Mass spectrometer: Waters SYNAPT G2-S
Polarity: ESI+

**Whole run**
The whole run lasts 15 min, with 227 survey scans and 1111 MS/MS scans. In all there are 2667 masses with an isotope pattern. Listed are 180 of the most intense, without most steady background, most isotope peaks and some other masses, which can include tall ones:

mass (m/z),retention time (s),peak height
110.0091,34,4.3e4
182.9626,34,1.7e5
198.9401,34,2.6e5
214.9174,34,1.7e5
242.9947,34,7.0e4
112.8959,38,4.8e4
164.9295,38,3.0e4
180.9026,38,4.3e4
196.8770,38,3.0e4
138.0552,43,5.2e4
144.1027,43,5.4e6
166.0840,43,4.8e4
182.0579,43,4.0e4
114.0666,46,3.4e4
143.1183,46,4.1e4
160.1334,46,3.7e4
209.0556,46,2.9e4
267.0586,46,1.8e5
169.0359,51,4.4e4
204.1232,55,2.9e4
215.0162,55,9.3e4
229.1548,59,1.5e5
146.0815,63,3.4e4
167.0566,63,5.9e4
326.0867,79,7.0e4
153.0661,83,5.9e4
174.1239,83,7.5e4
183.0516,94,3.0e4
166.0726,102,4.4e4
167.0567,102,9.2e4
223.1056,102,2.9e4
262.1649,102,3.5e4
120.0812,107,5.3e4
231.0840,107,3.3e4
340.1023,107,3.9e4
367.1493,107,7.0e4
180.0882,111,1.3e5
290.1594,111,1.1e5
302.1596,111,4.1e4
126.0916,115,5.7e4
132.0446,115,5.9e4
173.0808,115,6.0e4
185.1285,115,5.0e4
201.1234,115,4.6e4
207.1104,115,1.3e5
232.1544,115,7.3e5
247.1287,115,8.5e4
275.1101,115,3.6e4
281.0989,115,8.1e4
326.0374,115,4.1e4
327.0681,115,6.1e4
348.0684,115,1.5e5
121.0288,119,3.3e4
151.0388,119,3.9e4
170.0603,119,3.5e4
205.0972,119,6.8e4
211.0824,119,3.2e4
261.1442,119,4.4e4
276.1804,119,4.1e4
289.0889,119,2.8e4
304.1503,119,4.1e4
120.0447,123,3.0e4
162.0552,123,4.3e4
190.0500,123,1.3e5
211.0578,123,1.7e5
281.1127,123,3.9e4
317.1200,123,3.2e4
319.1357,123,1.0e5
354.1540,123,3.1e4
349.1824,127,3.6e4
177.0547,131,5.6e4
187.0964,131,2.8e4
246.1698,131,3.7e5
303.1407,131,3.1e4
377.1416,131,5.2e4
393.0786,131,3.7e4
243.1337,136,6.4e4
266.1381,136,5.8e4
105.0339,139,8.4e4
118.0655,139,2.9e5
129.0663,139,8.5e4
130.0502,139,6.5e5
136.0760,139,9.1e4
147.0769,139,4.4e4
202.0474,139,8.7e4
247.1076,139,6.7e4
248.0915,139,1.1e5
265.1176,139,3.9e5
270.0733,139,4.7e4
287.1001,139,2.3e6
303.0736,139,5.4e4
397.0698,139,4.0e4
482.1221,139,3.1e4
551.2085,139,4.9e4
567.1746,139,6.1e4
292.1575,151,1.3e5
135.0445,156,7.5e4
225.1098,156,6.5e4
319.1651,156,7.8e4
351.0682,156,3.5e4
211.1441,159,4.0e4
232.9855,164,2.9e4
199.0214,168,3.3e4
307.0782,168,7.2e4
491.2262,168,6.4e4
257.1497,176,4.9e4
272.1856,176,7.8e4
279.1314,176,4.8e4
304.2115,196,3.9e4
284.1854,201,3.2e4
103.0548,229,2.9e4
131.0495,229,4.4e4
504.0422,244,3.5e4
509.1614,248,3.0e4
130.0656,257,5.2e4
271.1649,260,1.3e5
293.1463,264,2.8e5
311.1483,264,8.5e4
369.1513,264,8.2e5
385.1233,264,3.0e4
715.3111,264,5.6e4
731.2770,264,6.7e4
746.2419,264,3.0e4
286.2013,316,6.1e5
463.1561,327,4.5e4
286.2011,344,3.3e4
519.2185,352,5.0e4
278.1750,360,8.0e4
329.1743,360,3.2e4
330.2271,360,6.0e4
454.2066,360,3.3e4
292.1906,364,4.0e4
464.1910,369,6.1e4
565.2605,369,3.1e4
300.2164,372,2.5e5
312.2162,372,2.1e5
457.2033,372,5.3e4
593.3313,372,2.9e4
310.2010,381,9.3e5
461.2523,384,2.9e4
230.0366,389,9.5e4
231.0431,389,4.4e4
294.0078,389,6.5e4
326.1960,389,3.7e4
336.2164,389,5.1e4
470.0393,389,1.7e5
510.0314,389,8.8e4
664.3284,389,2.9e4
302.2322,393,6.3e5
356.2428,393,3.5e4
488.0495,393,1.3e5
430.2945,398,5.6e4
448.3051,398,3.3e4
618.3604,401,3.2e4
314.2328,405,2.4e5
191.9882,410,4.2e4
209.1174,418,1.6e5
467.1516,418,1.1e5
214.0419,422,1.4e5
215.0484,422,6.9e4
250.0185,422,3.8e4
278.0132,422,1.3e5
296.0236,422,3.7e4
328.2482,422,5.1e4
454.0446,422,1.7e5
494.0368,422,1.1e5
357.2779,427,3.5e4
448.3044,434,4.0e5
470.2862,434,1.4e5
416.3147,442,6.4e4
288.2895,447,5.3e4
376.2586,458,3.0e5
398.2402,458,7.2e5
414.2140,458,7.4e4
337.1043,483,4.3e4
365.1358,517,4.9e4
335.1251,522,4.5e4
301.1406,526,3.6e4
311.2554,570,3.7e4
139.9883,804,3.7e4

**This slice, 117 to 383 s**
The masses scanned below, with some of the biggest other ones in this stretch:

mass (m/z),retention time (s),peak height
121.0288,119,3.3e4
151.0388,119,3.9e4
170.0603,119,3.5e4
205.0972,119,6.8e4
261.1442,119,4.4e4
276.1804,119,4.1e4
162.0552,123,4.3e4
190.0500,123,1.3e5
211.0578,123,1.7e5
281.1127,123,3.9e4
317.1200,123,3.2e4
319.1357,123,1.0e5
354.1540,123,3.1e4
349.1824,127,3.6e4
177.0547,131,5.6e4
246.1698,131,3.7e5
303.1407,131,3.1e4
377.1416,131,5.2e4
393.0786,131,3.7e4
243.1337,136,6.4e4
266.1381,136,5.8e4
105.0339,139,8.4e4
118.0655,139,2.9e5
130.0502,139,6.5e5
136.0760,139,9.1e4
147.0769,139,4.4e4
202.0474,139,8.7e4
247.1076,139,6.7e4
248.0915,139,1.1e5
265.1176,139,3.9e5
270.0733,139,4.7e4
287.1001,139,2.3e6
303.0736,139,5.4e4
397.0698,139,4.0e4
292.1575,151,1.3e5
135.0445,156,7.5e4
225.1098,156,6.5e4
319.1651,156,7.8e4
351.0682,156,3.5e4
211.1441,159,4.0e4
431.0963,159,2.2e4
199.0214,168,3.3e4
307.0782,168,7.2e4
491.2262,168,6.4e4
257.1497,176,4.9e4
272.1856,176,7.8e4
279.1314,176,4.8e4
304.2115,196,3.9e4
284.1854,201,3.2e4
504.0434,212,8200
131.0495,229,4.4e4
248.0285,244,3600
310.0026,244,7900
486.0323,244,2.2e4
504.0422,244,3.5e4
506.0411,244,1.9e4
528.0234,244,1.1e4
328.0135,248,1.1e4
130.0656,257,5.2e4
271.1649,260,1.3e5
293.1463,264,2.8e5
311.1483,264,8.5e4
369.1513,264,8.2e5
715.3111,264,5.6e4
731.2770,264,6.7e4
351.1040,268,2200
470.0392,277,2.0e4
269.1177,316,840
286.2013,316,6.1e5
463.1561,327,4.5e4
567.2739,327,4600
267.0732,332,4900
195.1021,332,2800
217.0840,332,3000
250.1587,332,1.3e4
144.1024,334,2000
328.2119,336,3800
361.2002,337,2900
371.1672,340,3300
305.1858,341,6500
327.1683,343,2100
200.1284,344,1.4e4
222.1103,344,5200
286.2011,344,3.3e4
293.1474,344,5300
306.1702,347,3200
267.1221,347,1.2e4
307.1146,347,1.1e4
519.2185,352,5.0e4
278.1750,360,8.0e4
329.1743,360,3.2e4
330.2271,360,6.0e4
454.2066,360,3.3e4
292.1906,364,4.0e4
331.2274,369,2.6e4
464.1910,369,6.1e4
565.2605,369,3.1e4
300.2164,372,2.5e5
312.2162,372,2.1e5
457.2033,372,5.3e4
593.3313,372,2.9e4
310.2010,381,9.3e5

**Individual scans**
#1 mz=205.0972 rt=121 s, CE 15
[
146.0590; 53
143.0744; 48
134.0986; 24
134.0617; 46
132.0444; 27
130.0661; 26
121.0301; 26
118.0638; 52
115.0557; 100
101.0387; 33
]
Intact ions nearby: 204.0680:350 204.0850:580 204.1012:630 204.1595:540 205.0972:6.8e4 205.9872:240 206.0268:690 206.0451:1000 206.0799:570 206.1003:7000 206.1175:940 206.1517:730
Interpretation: Fragments: 146.0590 C9H8NO+, 118.0638 C8H8N+, 115.0557 C9H7+, 101.0387 C8H5+. Ion formula probably C11H13N2O2+. Estimated probability 0.87.
Ranked candidates for C11H12N2O2 [M+H]+: Tryptophan, NC(Cc1c[nH]c2ccccc12)C(=O)O 0.25; other 0.75

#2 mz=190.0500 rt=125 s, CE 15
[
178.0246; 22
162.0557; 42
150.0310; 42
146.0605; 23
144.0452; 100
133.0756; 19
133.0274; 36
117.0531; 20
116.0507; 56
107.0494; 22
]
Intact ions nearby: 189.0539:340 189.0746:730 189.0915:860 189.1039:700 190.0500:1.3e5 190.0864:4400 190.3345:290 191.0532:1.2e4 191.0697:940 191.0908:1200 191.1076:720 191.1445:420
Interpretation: Composition C10H8NO3+; not identified further. Estimated probability 0.99.
Ranked candidates for C10H7NO3 [M+H]+: 3-Indoleglyoxylic acid, O=C(O)C(=O)c1c[nH]c2ccccc12 0.20; 8-hydroxy-2-quinolinecarboxylic acid, O=C(O)c1ccc2cccc(O)c2n1 0.06; Kynurenic acid, O=C(O)c1cc(=O)c2ccccc2[nH]1 0.03; other 0.71

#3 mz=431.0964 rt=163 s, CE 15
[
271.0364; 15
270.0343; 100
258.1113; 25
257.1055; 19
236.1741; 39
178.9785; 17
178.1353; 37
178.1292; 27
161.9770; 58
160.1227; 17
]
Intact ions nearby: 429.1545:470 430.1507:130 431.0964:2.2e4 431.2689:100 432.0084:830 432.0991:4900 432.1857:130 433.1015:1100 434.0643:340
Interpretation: No annotation.

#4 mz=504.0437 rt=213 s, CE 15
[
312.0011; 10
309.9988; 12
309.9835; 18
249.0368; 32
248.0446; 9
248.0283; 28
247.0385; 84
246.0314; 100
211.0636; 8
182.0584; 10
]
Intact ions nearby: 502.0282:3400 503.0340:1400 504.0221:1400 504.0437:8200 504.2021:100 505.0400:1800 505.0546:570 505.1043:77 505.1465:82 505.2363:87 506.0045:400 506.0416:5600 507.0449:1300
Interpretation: Ranked ion formulas (unconfirmed): C18H18NO14S+, score 0.27.

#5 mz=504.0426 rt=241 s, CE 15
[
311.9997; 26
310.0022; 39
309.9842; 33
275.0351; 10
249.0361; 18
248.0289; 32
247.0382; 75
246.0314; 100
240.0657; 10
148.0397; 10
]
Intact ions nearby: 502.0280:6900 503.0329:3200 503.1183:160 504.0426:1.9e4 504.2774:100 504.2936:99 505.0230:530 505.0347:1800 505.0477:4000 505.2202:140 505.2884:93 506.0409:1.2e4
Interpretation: Ranked ion formulas (unconfirmed): C18H18NO14S+, score 0.10; C20H20Cl2NO10+, score 0.09.

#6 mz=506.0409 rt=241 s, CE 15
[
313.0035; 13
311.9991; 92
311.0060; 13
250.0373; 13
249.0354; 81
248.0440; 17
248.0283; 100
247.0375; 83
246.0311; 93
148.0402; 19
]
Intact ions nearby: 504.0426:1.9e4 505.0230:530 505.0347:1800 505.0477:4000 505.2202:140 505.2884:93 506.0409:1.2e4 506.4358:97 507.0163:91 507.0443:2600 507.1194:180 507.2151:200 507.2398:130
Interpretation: Ranked ion formulas (unconfirmed): C18H20NO12S2+, score 0.13.

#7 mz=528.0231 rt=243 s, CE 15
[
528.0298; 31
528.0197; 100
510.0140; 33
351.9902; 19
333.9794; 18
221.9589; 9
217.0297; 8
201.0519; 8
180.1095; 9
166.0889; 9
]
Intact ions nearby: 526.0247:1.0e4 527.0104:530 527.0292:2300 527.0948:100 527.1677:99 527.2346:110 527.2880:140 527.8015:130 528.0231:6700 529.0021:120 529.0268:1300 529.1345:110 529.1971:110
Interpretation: Precursor loses H2O to 510.0140, C6H8O6 to 351.9902.

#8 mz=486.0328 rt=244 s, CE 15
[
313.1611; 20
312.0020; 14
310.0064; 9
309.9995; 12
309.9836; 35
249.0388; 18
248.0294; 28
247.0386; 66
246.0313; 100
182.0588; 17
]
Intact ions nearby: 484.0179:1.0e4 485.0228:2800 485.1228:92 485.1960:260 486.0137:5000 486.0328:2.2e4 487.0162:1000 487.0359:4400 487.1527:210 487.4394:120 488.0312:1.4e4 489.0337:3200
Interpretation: Precursor loses C6H8O6 to 309.9995. Ranked ion formulas (unconfirmed): C18H16NO13S+, score 0.14; C20H18Cl2NO9+, score 0.11.

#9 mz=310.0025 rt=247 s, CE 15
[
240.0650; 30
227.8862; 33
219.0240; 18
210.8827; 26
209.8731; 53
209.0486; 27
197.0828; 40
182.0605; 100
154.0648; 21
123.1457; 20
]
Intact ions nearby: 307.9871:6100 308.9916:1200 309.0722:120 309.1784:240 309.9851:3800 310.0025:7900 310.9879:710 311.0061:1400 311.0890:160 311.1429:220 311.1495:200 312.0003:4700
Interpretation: Ion formula probably C14H10Cl2NO3+. Much of the strong signal is not assigned to this ion.

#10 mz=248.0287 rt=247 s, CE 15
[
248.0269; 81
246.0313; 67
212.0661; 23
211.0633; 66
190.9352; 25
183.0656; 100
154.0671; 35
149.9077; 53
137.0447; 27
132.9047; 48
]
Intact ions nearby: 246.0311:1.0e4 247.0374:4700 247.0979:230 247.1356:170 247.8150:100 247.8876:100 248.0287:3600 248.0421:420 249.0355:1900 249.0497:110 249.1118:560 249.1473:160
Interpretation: Not annotated.

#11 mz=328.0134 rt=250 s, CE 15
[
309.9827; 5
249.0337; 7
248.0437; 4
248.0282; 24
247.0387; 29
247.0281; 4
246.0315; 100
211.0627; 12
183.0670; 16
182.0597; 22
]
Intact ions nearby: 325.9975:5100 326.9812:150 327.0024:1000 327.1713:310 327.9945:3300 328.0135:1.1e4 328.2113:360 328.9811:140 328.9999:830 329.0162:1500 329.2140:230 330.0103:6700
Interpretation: [M+H]+ of C14H11Cl2NO4; best candidate, uncertain: 4',5-dihydroxydiclofenac, O=C(O)Cc1cc(O)ccc1Nc1c(Cl)cc(O)cc1Cl. Estimated probability 0.65. Likely class: Benzene and substituted derivatives.
Ranked candidates for C14H11Cl2NO4 [M+H]+: 4',5-dihydroxydiclofenac, O=C(O)Cc1cc(O)ccc1Nc1c(Cl)cc(O)cc1Cl 0.65; other 0.35

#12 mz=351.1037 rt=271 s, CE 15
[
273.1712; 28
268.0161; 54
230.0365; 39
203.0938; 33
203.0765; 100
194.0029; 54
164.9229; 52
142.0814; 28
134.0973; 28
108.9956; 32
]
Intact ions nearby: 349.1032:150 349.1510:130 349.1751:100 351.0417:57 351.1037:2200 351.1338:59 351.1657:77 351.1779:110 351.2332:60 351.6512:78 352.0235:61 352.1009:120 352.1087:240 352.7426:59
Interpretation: C16H19N2O5S+; most likely C16H18N2O5S as [M+H]+. No structure assigned. A better scan would help confirm this. Estimated probability 0.83.
Ranked candidates for C16H18N2O5S [M+H]+: penicillin v, CC1(C)SC2C(NC(=O)COc3ccccc3)C(=O)N2C1C(=O)O 0.29; CC(C)(S)C(N=Cc1nc(COc2ccccc2)oc1O)C(=O)O 0.05; CC1(C(=O)O)CSC2C(NC(=O)COc3ccccc3)C(=O)N2C1 0.04; C=C(C)C(C(=O)O)N1C(=O)C(NC(=O)COc2ccccc2)C1S 0.03; CC(=O)N(Oc1ccccc1)C1C(=O)N2CC(C)(C(=O)O)CSC12 0.03; other 0.56

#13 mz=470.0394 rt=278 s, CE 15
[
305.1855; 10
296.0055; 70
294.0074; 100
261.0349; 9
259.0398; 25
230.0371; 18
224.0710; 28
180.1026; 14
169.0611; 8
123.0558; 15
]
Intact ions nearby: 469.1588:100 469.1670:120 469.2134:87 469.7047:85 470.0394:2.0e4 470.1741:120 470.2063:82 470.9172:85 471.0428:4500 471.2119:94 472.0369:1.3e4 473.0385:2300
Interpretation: Precursor loses C6H8O6 to 294.0074. Ion formula probably C20H18Cl2NO8+. Estimated probability 0.60. Likely class: Organooxygen compounds.

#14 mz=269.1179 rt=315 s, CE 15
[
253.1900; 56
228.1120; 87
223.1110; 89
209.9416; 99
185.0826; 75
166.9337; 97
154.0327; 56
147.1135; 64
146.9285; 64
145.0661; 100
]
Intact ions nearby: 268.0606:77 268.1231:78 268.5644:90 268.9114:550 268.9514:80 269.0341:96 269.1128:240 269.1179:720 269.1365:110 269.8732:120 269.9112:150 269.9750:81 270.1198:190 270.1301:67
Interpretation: Ion formula probably C17H17O3+. A better scan would help confirm this. Much of the strong signal is not assigned to this ion. The spectrum may be mixed.

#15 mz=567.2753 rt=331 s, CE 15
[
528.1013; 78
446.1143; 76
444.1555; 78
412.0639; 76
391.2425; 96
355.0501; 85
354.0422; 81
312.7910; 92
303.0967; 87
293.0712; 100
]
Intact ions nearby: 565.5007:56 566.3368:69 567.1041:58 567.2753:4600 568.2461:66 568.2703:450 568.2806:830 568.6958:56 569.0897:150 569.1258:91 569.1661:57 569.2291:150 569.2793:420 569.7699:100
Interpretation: Precursor loses C6H8O6 to 391.2425. Ion formula probably C27H44NaO11+. A better scan would help confirm this. Much of the strong signal is not assigned to this ion.

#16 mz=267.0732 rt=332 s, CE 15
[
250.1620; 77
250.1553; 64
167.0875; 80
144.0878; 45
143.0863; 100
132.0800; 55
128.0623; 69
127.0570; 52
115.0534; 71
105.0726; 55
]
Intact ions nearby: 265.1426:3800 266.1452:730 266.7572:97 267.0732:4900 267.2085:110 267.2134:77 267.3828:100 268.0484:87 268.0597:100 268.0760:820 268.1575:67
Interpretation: Ion formula probably C13H12N2NaO3+. A better scan would help confirm this. Much of the strong signal is not assigned to this ion.

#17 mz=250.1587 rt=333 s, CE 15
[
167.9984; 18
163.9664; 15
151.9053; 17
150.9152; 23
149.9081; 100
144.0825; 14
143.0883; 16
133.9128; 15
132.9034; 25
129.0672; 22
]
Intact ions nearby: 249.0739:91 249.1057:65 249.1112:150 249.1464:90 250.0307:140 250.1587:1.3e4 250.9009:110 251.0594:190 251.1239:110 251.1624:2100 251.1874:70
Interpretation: Ion formula probably C18H20N+. Another ion of the same compound would help confirm this. Much of the strong signal is not assigned to this ion.

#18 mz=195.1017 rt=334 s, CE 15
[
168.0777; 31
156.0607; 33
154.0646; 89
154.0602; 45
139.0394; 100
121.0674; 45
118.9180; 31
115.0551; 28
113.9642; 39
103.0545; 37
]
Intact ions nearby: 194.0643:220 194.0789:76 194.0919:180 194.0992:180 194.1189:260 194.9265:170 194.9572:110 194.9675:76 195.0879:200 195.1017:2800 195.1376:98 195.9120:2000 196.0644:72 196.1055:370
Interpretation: Precursor loses C4H8 to 139.0394. Ion formula probably C11H15O3+. Much of the strong signal is not assigned to this ion.

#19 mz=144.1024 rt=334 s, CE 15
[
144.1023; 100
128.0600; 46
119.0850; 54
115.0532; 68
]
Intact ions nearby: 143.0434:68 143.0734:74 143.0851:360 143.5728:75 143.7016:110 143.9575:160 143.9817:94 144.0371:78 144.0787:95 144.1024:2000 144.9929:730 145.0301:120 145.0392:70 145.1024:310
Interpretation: Ion formula probably C7H14NO2+. Much of the strong signal is not assigned to this ion.

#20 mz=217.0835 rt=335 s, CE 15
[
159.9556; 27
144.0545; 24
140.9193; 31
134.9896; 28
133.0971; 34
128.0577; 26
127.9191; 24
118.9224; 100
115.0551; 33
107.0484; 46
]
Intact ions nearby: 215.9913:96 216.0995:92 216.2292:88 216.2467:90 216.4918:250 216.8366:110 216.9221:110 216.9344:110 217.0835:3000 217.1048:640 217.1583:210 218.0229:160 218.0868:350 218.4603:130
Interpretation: Ion formula probably C11H14NaO3+. Another ion of the same compound would help confirm this. Much of the strong signal is not assigned to this ion.

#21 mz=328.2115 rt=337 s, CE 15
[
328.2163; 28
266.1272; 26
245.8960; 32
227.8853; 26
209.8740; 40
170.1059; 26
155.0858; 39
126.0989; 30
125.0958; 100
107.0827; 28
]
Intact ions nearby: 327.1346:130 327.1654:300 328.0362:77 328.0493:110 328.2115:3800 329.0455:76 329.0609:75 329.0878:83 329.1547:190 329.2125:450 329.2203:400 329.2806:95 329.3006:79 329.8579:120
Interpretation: Ion formula probably C17H30NO5+. Another ion of the same compound would help confirm this. Much of the strong signal is not assigned to this ion.

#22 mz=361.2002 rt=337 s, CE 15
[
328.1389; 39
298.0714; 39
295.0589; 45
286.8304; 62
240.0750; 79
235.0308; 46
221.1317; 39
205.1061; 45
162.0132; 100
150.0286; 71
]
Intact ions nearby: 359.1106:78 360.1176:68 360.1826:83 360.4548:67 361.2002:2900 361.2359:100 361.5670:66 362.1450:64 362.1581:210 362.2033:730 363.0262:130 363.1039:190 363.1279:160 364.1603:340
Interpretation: Ion formula probably C21H29O5+. A better scan would help confirm this. Much of the strong signal is not assigned to this ion.

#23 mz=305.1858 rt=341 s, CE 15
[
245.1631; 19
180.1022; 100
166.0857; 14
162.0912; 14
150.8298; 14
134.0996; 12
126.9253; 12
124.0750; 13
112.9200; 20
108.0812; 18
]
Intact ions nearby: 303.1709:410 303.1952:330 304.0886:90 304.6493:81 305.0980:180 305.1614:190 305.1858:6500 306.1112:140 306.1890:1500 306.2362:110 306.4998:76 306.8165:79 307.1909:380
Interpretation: Composition C17H25N2O3+; not identified further. A better scan would help confirm this. Estimated probability 0.96.

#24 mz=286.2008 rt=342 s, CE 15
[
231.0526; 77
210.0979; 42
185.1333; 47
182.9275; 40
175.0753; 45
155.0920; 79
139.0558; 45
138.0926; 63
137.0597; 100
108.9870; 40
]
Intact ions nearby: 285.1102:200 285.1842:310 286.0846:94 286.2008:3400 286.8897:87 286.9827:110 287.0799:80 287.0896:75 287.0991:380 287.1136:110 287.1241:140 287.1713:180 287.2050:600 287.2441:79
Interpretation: Ion formula probably C15H28NO4+. Much of the strong signal is not assigned to this ion.

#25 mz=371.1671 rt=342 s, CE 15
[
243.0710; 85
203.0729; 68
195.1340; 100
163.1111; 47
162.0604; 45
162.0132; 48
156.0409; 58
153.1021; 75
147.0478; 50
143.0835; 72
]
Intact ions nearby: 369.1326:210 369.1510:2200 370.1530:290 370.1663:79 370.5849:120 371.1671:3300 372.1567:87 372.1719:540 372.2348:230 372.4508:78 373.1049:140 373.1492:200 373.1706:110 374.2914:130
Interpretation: Precursor loses C6H8O6 to 195.1340.

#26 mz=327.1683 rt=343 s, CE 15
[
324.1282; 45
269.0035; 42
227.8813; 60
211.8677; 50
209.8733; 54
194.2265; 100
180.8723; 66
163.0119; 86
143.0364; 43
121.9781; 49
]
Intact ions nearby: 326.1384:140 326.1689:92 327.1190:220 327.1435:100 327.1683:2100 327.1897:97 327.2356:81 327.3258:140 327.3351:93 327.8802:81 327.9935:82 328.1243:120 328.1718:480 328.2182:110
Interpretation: Ion formula probably C17H24N2NaO3+. Another ion of the same compound would help confirm this. Much of the strong signal is not assigned to this ion. The spectrum may be mixed.

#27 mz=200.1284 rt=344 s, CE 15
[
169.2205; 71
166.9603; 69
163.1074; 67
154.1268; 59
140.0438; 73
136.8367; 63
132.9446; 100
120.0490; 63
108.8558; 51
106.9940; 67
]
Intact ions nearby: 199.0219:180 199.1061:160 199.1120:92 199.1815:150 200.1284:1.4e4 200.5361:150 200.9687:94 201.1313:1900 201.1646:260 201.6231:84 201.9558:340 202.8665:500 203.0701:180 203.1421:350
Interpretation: Ion formula probably C10H18NO3+. Much of the strong signal is not assigned to this ion.

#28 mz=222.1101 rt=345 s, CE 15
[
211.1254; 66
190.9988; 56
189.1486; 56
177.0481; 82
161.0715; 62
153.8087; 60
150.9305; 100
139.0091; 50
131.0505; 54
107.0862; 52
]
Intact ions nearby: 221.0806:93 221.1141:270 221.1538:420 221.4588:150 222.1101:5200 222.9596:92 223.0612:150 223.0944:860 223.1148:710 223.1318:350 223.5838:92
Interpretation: Ion formula probably C10H17NNaO3+. Another ion of the same compound would help confirm this. Much of the strong signal is not assigned to this ion.

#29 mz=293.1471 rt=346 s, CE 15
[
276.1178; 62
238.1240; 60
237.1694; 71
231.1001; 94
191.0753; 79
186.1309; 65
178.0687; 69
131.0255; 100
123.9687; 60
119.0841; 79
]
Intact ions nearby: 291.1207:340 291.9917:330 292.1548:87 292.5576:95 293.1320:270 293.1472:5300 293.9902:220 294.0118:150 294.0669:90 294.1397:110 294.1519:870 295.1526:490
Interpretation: Composition C13H22N2NaO4+; not identified further. A better scan would help confirm this. Much of the strong signal is not assigned to this ion.

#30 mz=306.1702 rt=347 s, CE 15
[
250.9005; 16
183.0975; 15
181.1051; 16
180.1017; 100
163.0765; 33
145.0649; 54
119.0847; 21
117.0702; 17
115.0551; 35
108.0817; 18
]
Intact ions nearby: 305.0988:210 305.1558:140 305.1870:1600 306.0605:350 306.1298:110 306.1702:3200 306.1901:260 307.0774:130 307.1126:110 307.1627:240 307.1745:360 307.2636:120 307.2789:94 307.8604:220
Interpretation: Ion formula probably C17H24NO4+. Estimated probability 0.60.

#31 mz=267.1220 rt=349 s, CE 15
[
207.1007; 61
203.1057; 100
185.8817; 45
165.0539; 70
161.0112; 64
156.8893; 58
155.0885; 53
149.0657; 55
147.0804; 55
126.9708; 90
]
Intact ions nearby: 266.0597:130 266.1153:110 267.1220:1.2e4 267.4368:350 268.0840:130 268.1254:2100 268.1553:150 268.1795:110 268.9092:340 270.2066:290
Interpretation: Precursor loses C2H4O2 to 207.1007, CH2O2 + H2O to 203.1057. Ion formula probably C14H19O5+. Much of the strong signal is not assigned to this ion.

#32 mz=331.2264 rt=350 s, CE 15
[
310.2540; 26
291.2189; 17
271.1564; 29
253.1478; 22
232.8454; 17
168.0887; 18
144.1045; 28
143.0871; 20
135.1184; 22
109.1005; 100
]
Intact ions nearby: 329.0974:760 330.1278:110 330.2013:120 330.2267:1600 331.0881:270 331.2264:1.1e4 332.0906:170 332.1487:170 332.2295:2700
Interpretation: Ion formula probably C21H31O3+. Much of the strong signal is not assigned to this ion.

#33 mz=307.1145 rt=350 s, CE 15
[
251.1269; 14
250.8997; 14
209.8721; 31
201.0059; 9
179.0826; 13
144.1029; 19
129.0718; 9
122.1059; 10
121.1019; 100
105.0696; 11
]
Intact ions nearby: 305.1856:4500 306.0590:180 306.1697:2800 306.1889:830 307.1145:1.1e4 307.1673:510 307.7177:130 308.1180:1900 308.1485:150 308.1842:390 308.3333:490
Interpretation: By mass alone: 144.1029 C7H14NO2+, 121.1019 C9H13+.

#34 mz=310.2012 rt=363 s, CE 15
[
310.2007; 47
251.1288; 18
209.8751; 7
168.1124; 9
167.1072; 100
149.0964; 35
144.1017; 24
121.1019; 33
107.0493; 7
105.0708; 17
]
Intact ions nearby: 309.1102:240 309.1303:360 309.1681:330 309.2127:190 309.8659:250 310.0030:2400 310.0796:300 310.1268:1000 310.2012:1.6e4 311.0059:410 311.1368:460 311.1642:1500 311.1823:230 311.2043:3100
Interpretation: Assigned ions: 167.1072 C10H15O2+, 149.0964 C10H13O+, 121.1019 C9H13+. Composition C17H28NO4+; not identified further. Estimated probability 0.99.

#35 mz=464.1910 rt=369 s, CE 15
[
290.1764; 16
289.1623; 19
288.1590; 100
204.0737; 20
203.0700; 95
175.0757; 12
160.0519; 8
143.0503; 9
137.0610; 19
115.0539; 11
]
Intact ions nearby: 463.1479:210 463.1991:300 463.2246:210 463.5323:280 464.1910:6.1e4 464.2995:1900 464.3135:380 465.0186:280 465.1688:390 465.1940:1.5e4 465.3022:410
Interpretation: Assigned ions: 288.1590 C17H22NO3+, 203.0700 C12H11O3+. C23H30NO9+; most likely C23H29NO9 as [M+H]+. No structure assigned. Estimated probability 0.91. Likely class: Organooxygen compounds.
Ranked candidates for C23H29NO9 [M+H]+: COc1cc(C=CC=CC(=O)N2CCCCC2)ccc1OC1OC(C(=O)O)C(O)C(O)C1O (in silico) 0.20; other 0.80

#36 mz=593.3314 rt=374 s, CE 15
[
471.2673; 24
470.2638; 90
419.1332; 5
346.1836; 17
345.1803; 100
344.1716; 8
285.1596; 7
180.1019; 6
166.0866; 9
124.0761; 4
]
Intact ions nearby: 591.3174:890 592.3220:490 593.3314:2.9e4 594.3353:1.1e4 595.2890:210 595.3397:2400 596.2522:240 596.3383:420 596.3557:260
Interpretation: C33H45N4O6+; most likely C33H44N4O6 as [M+H]+. No structure assigned. Estimated probability 0.97. Likely class: Tetrapyrroles and derivatives.
Ranked candidates for C33H44N4O6 [M+H]+: Urobilinogen, CCC1=C(C)C(Cc2[nH]c(Cc3[nH]c(CC4NC(=O)C(C)=C4CC)c(C)c3CCC(=O)O)c(CCC(=O)O)c2C)NC1=O 0.49; CCC1=C(C)C(Cc2[nH]c(Cc3[nH]c(CC4NC(=O)C(CC)=C4C)c(C)c3CCC(=O)O)c(CCC(=O)O)c2C)NC1=O 0.03; CCC=C(C)C(Cc1[nH]c(C=C2N=C(CC3NC(=O)C(C)=C3CC)C(C)=C2CCC(=O)O)c(CCC(=O)O)c1C)NC=O 0.03; other 0.45

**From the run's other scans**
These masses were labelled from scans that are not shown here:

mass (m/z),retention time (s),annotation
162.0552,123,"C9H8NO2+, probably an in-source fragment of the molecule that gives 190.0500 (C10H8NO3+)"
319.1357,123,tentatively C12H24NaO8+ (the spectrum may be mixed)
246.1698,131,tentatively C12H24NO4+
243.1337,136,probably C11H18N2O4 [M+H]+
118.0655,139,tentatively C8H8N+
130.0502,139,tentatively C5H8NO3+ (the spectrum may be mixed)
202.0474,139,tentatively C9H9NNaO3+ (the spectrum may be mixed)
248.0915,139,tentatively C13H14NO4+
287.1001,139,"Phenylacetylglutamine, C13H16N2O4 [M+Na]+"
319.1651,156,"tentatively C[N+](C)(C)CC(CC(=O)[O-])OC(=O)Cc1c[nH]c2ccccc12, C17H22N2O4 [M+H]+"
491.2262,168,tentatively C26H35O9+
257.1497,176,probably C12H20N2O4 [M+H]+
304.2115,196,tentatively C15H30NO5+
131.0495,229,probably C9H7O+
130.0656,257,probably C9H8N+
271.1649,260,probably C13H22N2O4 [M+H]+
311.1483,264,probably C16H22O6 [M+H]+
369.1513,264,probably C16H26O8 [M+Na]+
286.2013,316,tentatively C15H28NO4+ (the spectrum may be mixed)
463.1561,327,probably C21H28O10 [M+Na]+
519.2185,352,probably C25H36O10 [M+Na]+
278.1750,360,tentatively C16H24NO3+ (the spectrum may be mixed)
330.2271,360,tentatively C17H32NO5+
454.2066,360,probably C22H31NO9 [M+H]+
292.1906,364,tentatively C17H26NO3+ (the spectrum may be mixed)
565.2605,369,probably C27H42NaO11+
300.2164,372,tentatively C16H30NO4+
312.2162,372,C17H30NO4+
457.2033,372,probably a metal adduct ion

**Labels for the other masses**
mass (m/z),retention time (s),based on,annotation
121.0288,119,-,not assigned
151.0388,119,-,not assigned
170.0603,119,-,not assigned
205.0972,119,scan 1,tentatively C11H13N2O2+
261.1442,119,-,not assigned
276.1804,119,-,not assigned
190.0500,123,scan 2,C10H8NO3+
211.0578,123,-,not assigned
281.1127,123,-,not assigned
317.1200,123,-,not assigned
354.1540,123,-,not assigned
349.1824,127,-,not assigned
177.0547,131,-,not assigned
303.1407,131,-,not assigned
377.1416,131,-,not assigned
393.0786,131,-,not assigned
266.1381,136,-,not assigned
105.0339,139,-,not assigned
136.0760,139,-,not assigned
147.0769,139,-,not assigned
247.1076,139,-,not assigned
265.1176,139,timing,probably [M+H]+ of the molecule that gives 287.1001 (Phenylacetylglutamine)
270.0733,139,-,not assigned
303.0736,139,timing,probably [M+K]+ of the molecule that gives 287.1001 (Phenylacetylglutamine)
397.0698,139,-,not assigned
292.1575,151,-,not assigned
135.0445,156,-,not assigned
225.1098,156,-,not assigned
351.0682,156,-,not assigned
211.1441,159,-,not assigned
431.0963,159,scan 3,not assigned
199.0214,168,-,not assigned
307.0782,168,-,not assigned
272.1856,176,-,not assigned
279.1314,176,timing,probably [M+Na]+ of the molecule that gives 257.1497 (C12H20N2O4)
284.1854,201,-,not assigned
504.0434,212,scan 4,not assigned
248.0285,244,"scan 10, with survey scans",probably an isotope peak of 246.0313
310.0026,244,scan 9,tentatively C14H10Cl2NO3+ (the spectrum may be mixed)
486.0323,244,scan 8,not assigned
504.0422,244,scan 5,not assigned
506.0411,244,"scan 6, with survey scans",probably an isotope peak of 504.0422
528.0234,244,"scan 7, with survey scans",probably an isotope peak of 526.0245
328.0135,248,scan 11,"tentatively 4',5-dihydroxydiclofenac, C14H11Cl2NO4 [M+H]+"
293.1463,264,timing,probably [M+Na]+ of the molecule that gives 271.1649 (C13H22N2O4)
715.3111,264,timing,probably [2M+Na]+ of the molecule that gives 369.1513 (C16H26O8)
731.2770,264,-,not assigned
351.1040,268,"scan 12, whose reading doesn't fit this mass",not assigned
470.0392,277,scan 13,tentatively C20H18Cl2NO8+
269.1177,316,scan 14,tentatively C17H17O3+ (the spectrum may be mixed)
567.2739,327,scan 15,tentatively C27H44NaO11+ (the spectrum may be mixed)
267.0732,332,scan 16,tentatively C13H12N2NaO3+ (the spectrum may be mixed)
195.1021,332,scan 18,tentatively C11H15O3+ (the spectrum may be mixed)
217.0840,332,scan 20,tentatively C11H14NaO3+ (the spectrum may be mixed)
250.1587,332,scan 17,tentatively C18H20N+ (the spectrum may be mixed)
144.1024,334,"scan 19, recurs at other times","tentatively C7H14NO2+ (the spectrum may be mixed) (perhaps background, or a peak's tail)"
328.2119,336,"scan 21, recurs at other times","tentatively C17H30NO5+ (the spectrum may be mixed) (perhaps background, or a peak's tail)"
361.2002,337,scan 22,tentatively C21H29O5+ (the spectrum may be mixed)
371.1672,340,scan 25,not assigned
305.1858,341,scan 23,probably C17H25N2O3+
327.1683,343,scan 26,tentatively C17H24N2NaO3+ (the spectrum may be mixed)
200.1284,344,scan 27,tentatively C10H18NO3+ (the spectrum may be mixed)
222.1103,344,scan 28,tentatively C10H17NNaO3+ (the spectrum may be mixed)
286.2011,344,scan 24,tentatively C15H28NO4+ (the spectrum may be mixed)
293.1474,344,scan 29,probably C13H22N2NaO4+ (the spectrum may be mixed)
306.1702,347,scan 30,tentatively C17H24NO4+
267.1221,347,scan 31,tentatively C14H19O5+ (the spectrum may be mixed)
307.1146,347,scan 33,not assigned
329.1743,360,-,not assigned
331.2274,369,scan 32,tentatively C21H31O3+ (the spectrum may be mixed)
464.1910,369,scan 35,probably C23H29NO9 [M+H]+
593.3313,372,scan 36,probably C33H44N4O6 [M+H]+
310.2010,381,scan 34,C17H28NO4+

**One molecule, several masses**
- At 139 s, 3 masses probably come from one molecule, Phenylacetylglutamine (C13H16N2O4): 287.1001 [M+Na]+, 265.1176 [M+H]+ and 303.0736 [M+K]+.
- At 176 s, 2 masses probably come from one molecule, C12H20N2O4: 257.1497 [M+H]+ and 279.1314 [M+Na]+.
- At 260 s, 2 masses probably come from one molecule, C13H22N2O4: 271.1649 [M+H]+ and 293.1463 [M+Na]+.
- At 264 s, 2 masses probably come from one molecule, C16H26O8: 369.1513 [M+Na]+ and 715.3111 [2M+Na]+.